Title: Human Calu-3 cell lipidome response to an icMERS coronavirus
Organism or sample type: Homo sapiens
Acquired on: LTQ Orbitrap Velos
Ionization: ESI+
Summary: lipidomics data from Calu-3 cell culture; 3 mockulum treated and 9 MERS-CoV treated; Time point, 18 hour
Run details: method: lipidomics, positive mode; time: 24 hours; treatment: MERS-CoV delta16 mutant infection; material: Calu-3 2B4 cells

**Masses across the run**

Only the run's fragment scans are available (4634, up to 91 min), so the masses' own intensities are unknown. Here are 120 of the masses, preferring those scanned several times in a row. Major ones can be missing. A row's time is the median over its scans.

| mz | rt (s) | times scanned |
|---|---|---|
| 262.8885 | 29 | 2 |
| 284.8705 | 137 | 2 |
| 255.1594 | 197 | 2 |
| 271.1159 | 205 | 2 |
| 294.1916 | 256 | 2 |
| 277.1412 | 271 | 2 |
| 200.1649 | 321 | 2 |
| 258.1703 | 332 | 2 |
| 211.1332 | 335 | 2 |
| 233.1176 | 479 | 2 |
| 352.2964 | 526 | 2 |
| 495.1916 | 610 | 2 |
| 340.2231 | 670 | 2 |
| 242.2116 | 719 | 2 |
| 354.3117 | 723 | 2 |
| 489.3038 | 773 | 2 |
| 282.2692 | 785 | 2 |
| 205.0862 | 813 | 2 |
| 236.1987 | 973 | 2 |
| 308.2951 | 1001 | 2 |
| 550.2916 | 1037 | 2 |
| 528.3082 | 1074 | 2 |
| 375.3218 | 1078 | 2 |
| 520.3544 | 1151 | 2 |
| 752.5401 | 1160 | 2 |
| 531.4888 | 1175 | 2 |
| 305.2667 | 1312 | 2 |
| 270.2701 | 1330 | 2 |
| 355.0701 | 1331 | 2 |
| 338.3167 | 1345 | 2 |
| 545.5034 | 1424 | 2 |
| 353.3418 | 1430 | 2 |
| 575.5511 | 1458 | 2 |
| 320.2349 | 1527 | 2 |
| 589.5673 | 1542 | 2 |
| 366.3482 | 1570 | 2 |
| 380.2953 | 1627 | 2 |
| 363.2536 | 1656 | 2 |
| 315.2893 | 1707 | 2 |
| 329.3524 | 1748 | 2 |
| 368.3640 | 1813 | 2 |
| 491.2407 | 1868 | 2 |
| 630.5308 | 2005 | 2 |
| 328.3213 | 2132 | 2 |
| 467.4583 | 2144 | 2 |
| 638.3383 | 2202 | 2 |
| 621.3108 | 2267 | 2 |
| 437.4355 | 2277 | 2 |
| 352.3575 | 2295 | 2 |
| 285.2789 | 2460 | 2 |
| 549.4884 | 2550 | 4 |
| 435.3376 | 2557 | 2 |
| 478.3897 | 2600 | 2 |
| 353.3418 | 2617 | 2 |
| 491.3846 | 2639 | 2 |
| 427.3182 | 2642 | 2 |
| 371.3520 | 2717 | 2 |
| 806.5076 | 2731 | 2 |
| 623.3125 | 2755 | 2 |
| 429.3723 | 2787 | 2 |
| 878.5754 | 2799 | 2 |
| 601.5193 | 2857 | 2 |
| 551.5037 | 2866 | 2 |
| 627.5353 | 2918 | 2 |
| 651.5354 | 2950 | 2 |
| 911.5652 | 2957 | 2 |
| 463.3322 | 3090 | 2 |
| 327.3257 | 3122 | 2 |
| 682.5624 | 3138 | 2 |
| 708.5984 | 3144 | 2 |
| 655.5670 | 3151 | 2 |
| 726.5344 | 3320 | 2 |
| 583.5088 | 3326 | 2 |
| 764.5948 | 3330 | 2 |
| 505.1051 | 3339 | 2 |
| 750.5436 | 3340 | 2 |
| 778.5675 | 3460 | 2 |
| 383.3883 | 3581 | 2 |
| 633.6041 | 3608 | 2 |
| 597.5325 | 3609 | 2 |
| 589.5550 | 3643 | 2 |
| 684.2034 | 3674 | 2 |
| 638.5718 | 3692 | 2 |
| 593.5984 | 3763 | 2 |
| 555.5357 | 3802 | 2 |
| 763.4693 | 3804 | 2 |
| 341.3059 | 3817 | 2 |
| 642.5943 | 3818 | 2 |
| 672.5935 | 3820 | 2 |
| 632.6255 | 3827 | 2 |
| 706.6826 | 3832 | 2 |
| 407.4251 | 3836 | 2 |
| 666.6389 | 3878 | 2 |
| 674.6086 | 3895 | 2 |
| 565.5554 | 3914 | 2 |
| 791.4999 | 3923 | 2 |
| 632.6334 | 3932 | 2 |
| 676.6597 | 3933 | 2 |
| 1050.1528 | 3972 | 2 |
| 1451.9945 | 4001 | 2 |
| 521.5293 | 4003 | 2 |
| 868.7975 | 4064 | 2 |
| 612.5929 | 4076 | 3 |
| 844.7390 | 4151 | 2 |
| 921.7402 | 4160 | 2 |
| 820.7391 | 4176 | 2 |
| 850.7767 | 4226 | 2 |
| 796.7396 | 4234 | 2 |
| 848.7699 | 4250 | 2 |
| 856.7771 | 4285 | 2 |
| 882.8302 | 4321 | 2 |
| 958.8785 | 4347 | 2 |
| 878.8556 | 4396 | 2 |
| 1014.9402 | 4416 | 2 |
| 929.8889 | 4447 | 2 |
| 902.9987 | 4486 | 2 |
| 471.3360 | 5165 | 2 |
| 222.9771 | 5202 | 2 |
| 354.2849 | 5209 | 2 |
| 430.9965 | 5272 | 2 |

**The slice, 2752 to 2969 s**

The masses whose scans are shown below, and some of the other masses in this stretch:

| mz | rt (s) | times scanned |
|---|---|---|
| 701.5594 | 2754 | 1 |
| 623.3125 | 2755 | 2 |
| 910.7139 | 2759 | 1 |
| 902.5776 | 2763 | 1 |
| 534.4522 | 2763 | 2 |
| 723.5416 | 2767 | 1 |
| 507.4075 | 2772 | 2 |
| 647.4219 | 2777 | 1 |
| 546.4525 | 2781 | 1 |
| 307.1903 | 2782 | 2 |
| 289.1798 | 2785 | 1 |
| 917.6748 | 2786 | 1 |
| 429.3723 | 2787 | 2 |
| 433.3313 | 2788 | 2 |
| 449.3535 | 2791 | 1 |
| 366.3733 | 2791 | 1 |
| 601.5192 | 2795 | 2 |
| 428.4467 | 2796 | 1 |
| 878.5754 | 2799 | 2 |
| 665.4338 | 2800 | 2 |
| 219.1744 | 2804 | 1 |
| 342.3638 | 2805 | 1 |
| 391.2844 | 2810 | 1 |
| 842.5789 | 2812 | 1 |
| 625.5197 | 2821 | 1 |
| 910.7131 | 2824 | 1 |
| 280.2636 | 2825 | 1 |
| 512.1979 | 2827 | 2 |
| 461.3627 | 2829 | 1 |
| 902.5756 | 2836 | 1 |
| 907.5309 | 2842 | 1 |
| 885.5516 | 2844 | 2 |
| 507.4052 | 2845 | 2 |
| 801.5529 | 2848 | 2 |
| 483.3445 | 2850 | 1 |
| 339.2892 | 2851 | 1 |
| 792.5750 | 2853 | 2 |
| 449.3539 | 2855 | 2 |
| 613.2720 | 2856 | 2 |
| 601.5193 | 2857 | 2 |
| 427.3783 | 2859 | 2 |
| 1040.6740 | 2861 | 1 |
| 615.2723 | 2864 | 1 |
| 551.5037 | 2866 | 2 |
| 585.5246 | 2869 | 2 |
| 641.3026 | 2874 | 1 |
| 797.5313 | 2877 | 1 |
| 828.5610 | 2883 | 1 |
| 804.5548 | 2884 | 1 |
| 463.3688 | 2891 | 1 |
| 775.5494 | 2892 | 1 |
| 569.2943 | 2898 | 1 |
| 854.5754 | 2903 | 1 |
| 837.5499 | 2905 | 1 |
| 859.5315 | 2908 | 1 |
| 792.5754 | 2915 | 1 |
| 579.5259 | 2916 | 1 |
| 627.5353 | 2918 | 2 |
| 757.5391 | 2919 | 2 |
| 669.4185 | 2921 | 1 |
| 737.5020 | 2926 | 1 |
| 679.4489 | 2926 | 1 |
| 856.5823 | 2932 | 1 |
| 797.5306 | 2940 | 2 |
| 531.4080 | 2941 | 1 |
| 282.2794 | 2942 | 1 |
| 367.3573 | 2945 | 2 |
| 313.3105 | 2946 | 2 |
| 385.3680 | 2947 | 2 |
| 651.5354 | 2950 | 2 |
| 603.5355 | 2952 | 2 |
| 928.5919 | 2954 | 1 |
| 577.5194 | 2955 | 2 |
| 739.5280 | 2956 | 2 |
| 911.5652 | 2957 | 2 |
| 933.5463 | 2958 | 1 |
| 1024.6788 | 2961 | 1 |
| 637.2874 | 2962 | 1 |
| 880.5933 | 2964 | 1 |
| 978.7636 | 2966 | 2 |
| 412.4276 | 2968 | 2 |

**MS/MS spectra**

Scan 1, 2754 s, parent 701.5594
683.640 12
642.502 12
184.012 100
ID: Tentative composition C39H78N2O6P+. A better scan would help confirm this.

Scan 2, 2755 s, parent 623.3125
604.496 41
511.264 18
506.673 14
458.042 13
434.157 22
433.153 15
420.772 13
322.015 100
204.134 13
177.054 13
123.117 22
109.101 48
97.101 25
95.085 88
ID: By mass alone: 123.117 C9H15+, 109.101 C8H13+, 97.101 C7H13+, 95.085 C7H11+. No formula scored well. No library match.

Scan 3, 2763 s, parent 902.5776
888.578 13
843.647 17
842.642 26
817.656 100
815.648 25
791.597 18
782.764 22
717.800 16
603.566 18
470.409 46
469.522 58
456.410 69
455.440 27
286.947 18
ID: Tentative composition C47H85NO13P+. A better scan would help confirm this. Some main peaks are unassigned, so the spectrum may be mixed.

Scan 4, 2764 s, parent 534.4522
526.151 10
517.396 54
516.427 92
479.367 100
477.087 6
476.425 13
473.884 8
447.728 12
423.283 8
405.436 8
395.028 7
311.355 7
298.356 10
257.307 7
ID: Composition C33H60NO4+; not identified further. A better scan would help confirm this. Some main peaks are unassigned, so the spectrum may be mixed.

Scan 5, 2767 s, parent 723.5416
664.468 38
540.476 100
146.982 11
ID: A weak lead: SM 34:2;O2, C39H77N2O6P, [M+Na]+. Estimated probability 0.55.
Fragment ions: 664.468: C36H68NNaO6P+; 540.476: C34H63NNaO2+; 146.982: C2H5NaO4P+

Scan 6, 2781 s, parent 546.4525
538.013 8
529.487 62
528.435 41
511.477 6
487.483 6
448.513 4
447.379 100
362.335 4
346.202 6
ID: Tentative composition C34H60NO4+. A better scan would help confirm this. Some main peaks are unassigned, so the spectrum may be mixed.

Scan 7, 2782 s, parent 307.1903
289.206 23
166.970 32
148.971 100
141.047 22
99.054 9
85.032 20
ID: Composition C18H27O4+; not identified further. A better scan would help confirm this. Some main peaks are unassigned, so the spectrum may be mixed.

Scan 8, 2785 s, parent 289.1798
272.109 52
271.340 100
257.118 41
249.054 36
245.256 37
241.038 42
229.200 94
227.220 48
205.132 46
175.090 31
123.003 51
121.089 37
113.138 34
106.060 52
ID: Composition C18H25O3+; not identified further. A better scan would help confirm this. Some main peaks are unassigned, so the spectrum may be mixed.

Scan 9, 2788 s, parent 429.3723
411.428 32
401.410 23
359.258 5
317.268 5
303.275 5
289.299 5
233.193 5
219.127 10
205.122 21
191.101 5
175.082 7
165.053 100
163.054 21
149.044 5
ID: Composition C29H49O2+; not identified further. A better scan would help confirm this.

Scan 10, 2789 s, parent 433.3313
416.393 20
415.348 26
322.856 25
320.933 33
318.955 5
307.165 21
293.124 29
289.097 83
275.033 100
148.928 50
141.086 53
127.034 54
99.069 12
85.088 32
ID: Tentative composition C27H45O4+. Some main peaks are unassigned, so the spectrum may be mixed.

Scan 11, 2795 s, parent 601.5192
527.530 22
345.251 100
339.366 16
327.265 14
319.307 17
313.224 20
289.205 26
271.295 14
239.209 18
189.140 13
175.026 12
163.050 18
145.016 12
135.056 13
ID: Composition C39H69O4+; not identified further. A better scan would help confirm this.

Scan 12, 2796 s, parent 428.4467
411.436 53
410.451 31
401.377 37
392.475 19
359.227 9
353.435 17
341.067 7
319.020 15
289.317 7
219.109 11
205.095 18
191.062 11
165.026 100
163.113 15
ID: Tentative composition C27H58NO2+. A better scan would help confirm this.

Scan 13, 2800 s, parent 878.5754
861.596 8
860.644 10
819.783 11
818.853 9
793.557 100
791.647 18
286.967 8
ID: Tentative composition C45H85NO13P+.

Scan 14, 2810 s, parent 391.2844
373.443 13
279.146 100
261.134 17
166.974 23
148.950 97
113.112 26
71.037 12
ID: Tentative composition C24H39O4+. A better scan would help confirm this. Some main peaks are unassigned, so the spectrum may be mixed.

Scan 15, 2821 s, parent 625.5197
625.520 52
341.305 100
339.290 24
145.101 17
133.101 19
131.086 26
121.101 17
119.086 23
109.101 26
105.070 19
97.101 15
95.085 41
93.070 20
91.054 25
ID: Tentative composition C41H69O4+.
Fragment ions: 625.520: C41H69O4+ (precursor); 341.305: C21H41O3+; 339.290: C21H39O3+; 145.101: C11H13+; 133.101: C10H13+; 131.086: C10H11+; 121.101: C9H13+; 119.086: C9H11+; 109.101: C8H13+; 105.070: C8H9+; 97.101: C7H13+; 95.085: C7H11+; 93.070: C7H9+; 91.054: C7H7+

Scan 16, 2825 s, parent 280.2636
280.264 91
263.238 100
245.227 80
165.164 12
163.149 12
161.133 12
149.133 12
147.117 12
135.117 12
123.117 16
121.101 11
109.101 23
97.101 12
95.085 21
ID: Likely the lipid FA 18:2 amide (C18H33NO, [M+H]+). Estimated probability 0.73.
Fragment ions: 280.264: C18H34NO+ (precursor); 263.238: C18H31O+; 245.227: C18H29+; 165.164: C12H21+; 163.149: C12H19+; 149.133: C11H17+; 147.117: C11H15+; 135.117: C10H15+; 123.117: C9H15+; 121.101: C9H13+; 109.101: C8H13+; 97.101: C7H13+; 95.085: C7H11+

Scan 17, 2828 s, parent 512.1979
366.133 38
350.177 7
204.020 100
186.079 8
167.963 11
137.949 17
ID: [M+H-H2O]+ of C20H35NO15; a weak lead is globo-H, CC(=O)NC1C(O)OC(CO)C(O)C1OC1OC(CO)C(O)C(O)C1OC1OC(C)C(O)C(O)C1O or something close to it. Estimated probability 0.52. Class: Organooxygen compounds. A better scan would help confirm this.
Chance of each structure for C20H35NO15 [M+H-H2O]+: globo-H, CC(=O)NC1C(O)OC(CO)C(O)C1OC1OC(CO)C(O)C(O)C1OC1OC(C)C(O)C(O)C1O 0.28; Glycan Le-X Trisaccharide, CC(=O)NC1C(O)OC(CO)C(OC2OC(CO)C(O)C(O)C2O)C1OC1OC(C)C(O)C(O)C1O 0.07; Glycan Le-A Trisaccharide, CC(=O)NC1C(O)OC(CO)C(OC2OC(C)C(O)C(O)C2O)C1OC1OC(CO)C(O)C(O)C1O 0.05; something else 0.60

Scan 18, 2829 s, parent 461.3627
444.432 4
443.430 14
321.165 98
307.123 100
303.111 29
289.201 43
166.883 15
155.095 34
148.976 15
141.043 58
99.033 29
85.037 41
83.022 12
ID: Composition C29H49O4+; not identified further. A better scan would help confirm this. Some main peaks are unassigned, so the spectrum may be mixed.

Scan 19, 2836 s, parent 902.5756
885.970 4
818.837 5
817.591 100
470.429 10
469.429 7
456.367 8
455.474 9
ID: Tentative composition C47H85NO13P+.

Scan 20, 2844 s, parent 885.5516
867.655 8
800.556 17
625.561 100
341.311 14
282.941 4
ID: Composition C47H82O13P+; not identified further. A better scan would help confirm this.

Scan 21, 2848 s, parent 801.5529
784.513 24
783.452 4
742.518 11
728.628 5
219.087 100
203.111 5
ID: Tentative composition C48H73N4O6+. Another ion of the same compound would help confirm this. Estimated probability 0.73.
Fragment ions: 742.518: C46H68N3O5+

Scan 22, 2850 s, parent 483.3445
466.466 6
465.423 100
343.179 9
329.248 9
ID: Composition C29H48NaO4+; not identified further. A better scan would help confirm this.

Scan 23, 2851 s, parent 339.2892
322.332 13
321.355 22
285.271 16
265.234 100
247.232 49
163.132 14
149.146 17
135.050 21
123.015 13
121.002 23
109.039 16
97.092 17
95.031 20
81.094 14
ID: Composition C21H39O3+; not identified further. A better scan would help confirm this. Some main peaks are unassigned, so the spectrum may be mixed.

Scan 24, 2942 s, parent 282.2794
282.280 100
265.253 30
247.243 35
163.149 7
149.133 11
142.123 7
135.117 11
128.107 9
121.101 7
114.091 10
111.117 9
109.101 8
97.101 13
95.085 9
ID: FA 18:1 amide, C18H35NO, [M+H]+ (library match).
Fragment ions: 282.280: C18H36NO+ (precursor); 265.253: C18H33O+; 247.243: C18H31+; 149.133: C11H17+; 142.123: C8H16NO+; 135.117: C10H15+; 128.107: C7H14NO+; 121.101: C9H13+; 114.091: C6H12NO+; 111.117: C8H15+; 109.101: C8H13+; 97.101: C7H13+; 95.085: C7H11+

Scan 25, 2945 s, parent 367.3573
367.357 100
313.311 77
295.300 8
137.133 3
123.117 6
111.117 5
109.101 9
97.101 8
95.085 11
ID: Composition C24H47O2+; not identified further. Estimated probability 0.92. Class: Fatty Acyls.
Fragment ions: 367.357: C24H47O2+ (precursor); 313.311: C20H41O2+; 295.300: C20H39O+; 137.133: C10H17+; 123.117: C9H15+; 111.117: C8H15+; 109.101: C8H13+; 97.101: C7H13+; 95.085: C7H11+

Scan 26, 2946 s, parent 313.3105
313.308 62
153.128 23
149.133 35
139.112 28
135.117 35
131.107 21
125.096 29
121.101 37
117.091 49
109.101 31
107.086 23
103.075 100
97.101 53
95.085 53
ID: Composition C20H41O2+; not identified further. Estimated probability 1.00. Class: Fatty Acyls.
Fragment ions: 313.308: C20H41O2+ (precursor); 153.128: C10H17O+; 149.133: C11H17+; 139.112: C9H15O+; 135.117: C10H15+; 131.107: C7H15O2+; 125.096: C8H13O+; 121.101: C9H13+; 117.091: C6H13O2+; 109.101: C8H13+; 107.086: C8H11+; 103.075: C5H11O2+; 97.101: C7H13+; 95.085: C7H11+

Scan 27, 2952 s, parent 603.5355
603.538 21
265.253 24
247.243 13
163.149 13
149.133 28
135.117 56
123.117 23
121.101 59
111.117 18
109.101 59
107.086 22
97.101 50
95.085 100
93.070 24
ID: Likely formula C39H72O5 ([M+H-H2O]+, ion C39H71O4+). Estimated probability 0.96. Class: Glycerolipids.
Fragment ions: 603.538: C39H71O4+ (precursor); 265.253: C18H33O+; 247.243: C18H31+; 163.149: C12H19+; 149.133: C11H17+; 135.117: C10H15+; 123.117: C9H15+; 121.101: C9H13+; 111.117: C8H15+; 109.101: C8H13+; 107.086: C8H11+; 97.101: C7H13+; 95.085: C7H11+; 93.070: C7H9+

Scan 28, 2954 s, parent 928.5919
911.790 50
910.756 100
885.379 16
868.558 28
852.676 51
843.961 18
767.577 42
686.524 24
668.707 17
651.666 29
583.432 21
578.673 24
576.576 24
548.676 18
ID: Tentative composition C49H87NO13P+. Some main peaks are unassigned, so the spectrum may be mixed.

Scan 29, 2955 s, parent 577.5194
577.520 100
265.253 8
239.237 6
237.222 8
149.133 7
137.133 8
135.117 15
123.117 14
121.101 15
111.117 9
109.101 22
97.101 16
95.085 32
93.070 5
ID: Composition C37H69O4+; not identified further. Estimated probability 1.00.
Fragment ions: 577.520: C37H69O4+ (precursor); 265.253: C18H33O+; 239.237: C16H31O+; 237.222: C16H29O+; 149.133: C11H17+; 137.133: C10H17+; 135.117: C10H15+; 123.117: C9H15+; 121.101: C9H13+; 111.117: C8H15+; 109.101: C8H13+; 97.101: C7H13+; 95.085: C7H11+; 93.070: C7H9+

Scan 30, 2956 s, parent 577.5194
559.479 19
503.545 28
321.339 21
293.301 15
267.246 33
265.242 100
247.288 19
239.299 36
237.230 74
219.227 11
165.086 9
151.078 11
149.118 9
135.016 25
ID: Tentative composition C37H69O4+. A better scan would help confirm this.

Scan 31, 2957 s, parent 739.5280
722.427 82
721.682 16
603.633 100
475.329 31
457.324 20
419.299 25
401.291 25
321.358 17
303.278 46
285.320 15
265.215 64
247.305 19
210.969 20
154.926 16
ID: Tentative composition C42H76O8P+.

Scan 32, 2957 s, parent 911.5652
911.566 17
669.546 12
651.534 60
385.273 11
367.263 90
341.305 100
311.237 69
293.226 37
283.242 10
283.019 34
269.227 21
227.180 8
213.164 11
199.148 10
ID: Likely formula C49H83O13P ([M+H]+, ion C49H84O13P+). Estimated probability 0.94. Class: Glycerophospholipids.
Fragment ions: 911.566: C49H84O13P+ (precursor); 367.263: C25H35O2+; 341.305: C21H41O3+; 311.237: C22H31O+; 293.226: C22H29+; 283.242: C21H31+; 269.227: C20H29+; 227.180: C17H23+; 213.164: C16H21+; 199.148: C15H19+

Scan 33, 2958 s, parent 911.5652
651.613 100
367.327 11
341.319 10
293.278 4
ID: Composition C49H84O13P+; not identified further. A better scan would help confirm this.

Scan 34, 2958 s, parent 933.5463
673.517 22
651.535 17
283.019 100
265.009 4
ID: Elutes with scan 32, and the two masses fit one molecule, C49H83O13P, as [M+H]+ there and [M+Na]+ here. [M+Na]+ of PI 40:6, C49H83O13P. Estimated probability 0.98.
Fragment ions: 283.019: C6H13NaO9P+; 265.009: C6H11NaO8P+

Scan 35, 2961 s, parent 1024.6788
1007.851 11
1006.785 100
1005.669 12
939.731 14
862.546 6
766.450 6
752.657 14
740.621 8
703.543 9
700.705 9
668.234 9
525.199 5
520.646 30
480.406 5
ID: Tentative composition C52H98NO18+. A better scan would help confirm this. Some main peaks are unassigned, so the spectrum may be mixed.

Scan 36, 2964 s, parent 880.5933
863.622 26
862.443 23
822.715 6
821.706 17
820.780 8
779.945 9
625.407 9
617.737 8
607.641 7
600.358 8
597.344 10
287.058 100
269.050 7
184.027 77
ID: Tentative composition C45H87NO13P+. Another ion of the same compound would help confirm this.

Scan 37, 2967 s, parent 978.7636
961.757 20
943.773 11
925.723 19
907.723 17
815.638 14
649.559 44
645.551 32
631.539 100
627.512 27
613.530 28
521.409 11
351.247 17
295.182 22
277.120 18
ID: Tentative composition C57H104NO11+. Estimated probability 0.75. Class: Glycerolipids. A better scan would help confirm this.
Fragment ions: 961.757: C57H103NO10+•; 925.723: C53H99NO11+•; 907.723: C54H99O10+; 815.638: C50H87O8+

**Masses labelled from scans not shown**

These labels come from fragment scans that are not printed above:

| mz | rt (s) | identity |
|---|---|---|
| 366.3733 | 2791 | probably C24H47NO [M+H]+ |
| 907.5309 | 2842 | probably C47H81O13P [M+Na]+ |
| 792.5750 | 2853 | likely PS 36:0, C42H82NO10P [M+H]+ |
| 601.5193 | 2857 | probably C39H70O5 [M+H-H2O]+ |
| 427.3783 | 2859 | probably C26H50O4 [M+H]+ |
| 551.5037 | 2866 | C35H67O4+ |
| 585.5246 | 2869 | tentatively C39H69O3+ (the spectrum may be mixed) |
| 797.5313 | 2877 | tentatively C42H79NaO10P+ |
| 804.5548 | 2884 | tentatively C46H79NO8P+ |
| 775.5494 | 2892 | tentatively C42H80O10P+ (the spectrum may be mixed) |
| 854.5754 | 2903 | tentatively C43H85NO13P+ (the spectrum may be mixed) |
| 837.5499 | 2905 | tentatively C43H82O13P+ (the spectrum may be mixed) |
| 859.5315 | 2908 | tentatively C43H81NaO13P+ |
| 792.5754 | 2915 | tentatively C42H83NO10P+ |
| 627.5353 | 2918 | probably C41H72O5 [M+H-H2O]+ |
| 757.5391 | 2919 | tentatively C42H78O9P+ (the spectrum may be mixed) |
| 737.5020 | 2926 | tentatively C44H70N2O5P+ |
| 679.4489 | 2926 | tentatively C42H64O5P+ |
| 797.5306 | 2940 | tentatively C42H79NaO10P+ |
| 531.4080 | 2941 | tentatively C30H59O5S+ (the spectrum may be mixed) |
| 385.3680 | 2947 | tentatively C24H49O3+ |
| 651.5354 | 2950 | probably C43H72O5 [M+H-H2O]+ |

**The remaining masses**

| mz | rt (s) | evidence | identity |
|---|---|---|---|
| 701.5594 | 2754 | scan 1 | tentatively C39H78N2O6P+ |
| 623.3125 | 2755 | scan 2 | unassigned |
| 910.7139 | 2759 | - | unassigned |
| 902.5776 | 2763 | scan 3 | tentatively C47H85NO13P+ (the spectrum may be mixed) |
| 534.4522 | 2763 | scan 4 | probably C33H60NO4+ (the spectrum may be mixed) |
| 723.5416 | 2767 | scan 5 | tentatively SM 34:2;O2, C39H77N2O6P [M+Na]+ |
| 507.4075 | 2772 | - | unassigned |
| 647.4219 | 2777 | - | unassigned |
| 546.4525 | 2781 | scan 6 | tentatively C34H60NO4+ (the spectrum may be mixed) |
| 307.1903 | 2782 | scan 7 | probably C18H27O4+ (the spectrum may be mixed) |
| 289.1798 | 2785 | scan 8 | probably C18H25O3+ (the spectrum may be mixed) |
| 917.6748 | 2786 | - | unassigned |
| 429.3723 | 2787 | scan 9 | probably C29H49O2+ |
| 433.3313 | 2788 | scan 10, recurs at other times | tentatively C27H45O4+ (the spectrum may be mixed) (perhaps background, or a peak's tail) |
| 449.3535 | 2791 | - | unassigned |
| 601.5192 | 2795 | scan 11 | probably C39H69O4+ |
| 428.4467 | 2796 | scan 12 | tentatively C27H58NO2+ |
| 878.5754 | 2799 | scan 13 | tentatively C45H85NO13P+ |
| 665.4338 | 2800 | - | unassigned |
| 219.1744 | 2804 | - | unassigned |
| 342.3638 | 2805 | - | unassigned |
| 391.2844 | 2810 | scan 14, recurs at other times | tentatively C24H39O4+ (the spectrum may be mixed) (perhaps background, or a peak's tail) |
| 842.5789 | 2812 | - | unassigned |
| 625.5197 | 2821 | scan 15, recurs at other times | tentatively C41H69O4+ (perhaps background, or a peak's tail) |
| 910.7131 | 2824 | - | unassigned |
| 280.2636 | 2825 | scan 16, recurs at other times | likely FA 18:2 amide, C18H33NO [M+H]+ (perhaps background, or a peak's tail) |
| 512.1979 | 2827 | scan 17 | tentatively globo-H or an isomer, C20H35NO15 [M+H-H2O]+ |
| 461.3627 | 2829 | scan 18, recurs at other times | probably C29H49O4+ (the spectrum may be mixed) (perhaps background, or a peak's tail) |
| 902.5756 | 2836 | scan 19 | tentatively C47H85NO13P+ |
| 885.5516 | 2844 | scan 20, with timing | probably [M+H]+ of the molecule that gives 907.5309 (C47H81O13P) |
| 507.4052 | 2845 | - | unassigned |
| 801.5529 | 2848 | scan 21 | tentatively C48H73N4O6+ |
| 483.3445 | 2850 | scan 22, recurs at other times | probably C29H48NaO4+ (perhaps background, or a peak's tail) |
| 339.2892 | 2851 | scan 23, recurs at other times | probably C21H39O3+ (the spectrum may be mixed) (perhaps background, or a peak's tail) |
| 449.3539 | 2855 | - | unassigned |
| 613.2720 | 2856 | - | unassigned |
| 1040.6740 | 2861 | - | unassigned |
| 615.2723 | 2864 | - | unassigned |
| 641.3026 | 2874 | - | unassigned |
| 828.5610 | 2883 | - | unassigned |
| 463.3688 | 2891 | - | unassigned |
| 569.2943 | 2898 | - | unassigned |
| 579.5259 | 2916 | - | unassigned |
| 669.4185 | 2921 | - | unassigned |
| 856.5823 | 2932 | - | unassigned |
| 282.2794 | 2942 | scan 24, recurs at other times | putatively FA 18:1 amide, C18H35NO [M+H]+, usually a lab contaminant (perhaps background, or a peak's tail) |
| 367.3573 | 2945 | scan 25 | C24H47O2+ |
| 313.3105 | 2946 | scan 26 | C20H41O2+ |
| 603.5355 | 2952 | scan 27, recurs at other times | probably C39H72O5 [M+H-H2O]+ (perhaps background, or a peak's tail) |
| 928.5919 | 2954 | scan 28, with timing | probably [M+NH4]+ of the molecule that gives 933.5463 (PI 40:6) |
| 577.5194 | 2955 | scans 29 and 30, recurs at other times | C37H69O4+ (perhaps background, or a peak's tail) |
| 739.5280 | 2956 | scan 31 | tentatively C42H76O8P+ |
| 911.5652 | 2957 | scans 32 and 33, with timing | probably [M+H]+ of the molecule that gives 933.5463 (PI 40:6) |
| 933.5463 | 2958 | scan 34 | PI 40:6, C49H83O13P [M+Na]+ |
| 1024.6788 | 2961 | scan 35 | tentatively C52H98NO18+ (the spectrum may be mixed) |
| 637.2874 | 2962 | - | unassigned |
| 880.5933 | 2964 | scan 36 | tentatively C45H87NO13P+ |
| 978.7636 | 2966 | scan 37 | tentatively C57H104NO11+ |
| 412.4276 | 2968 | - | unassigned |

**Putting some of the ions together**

- At 2842 s, 2 masses probably come from one molecule, C47H81O13P: 907.5309 [M+Na]+ and 885.5516 [M+H]+.
- At 2958 s, 3 masses probably come from one molecule, PI 40:6 (C49H83O13P): 933.5463 [M+Na]+, 911.5652 [M+H]+ and 928.5919 [M+NH4]+.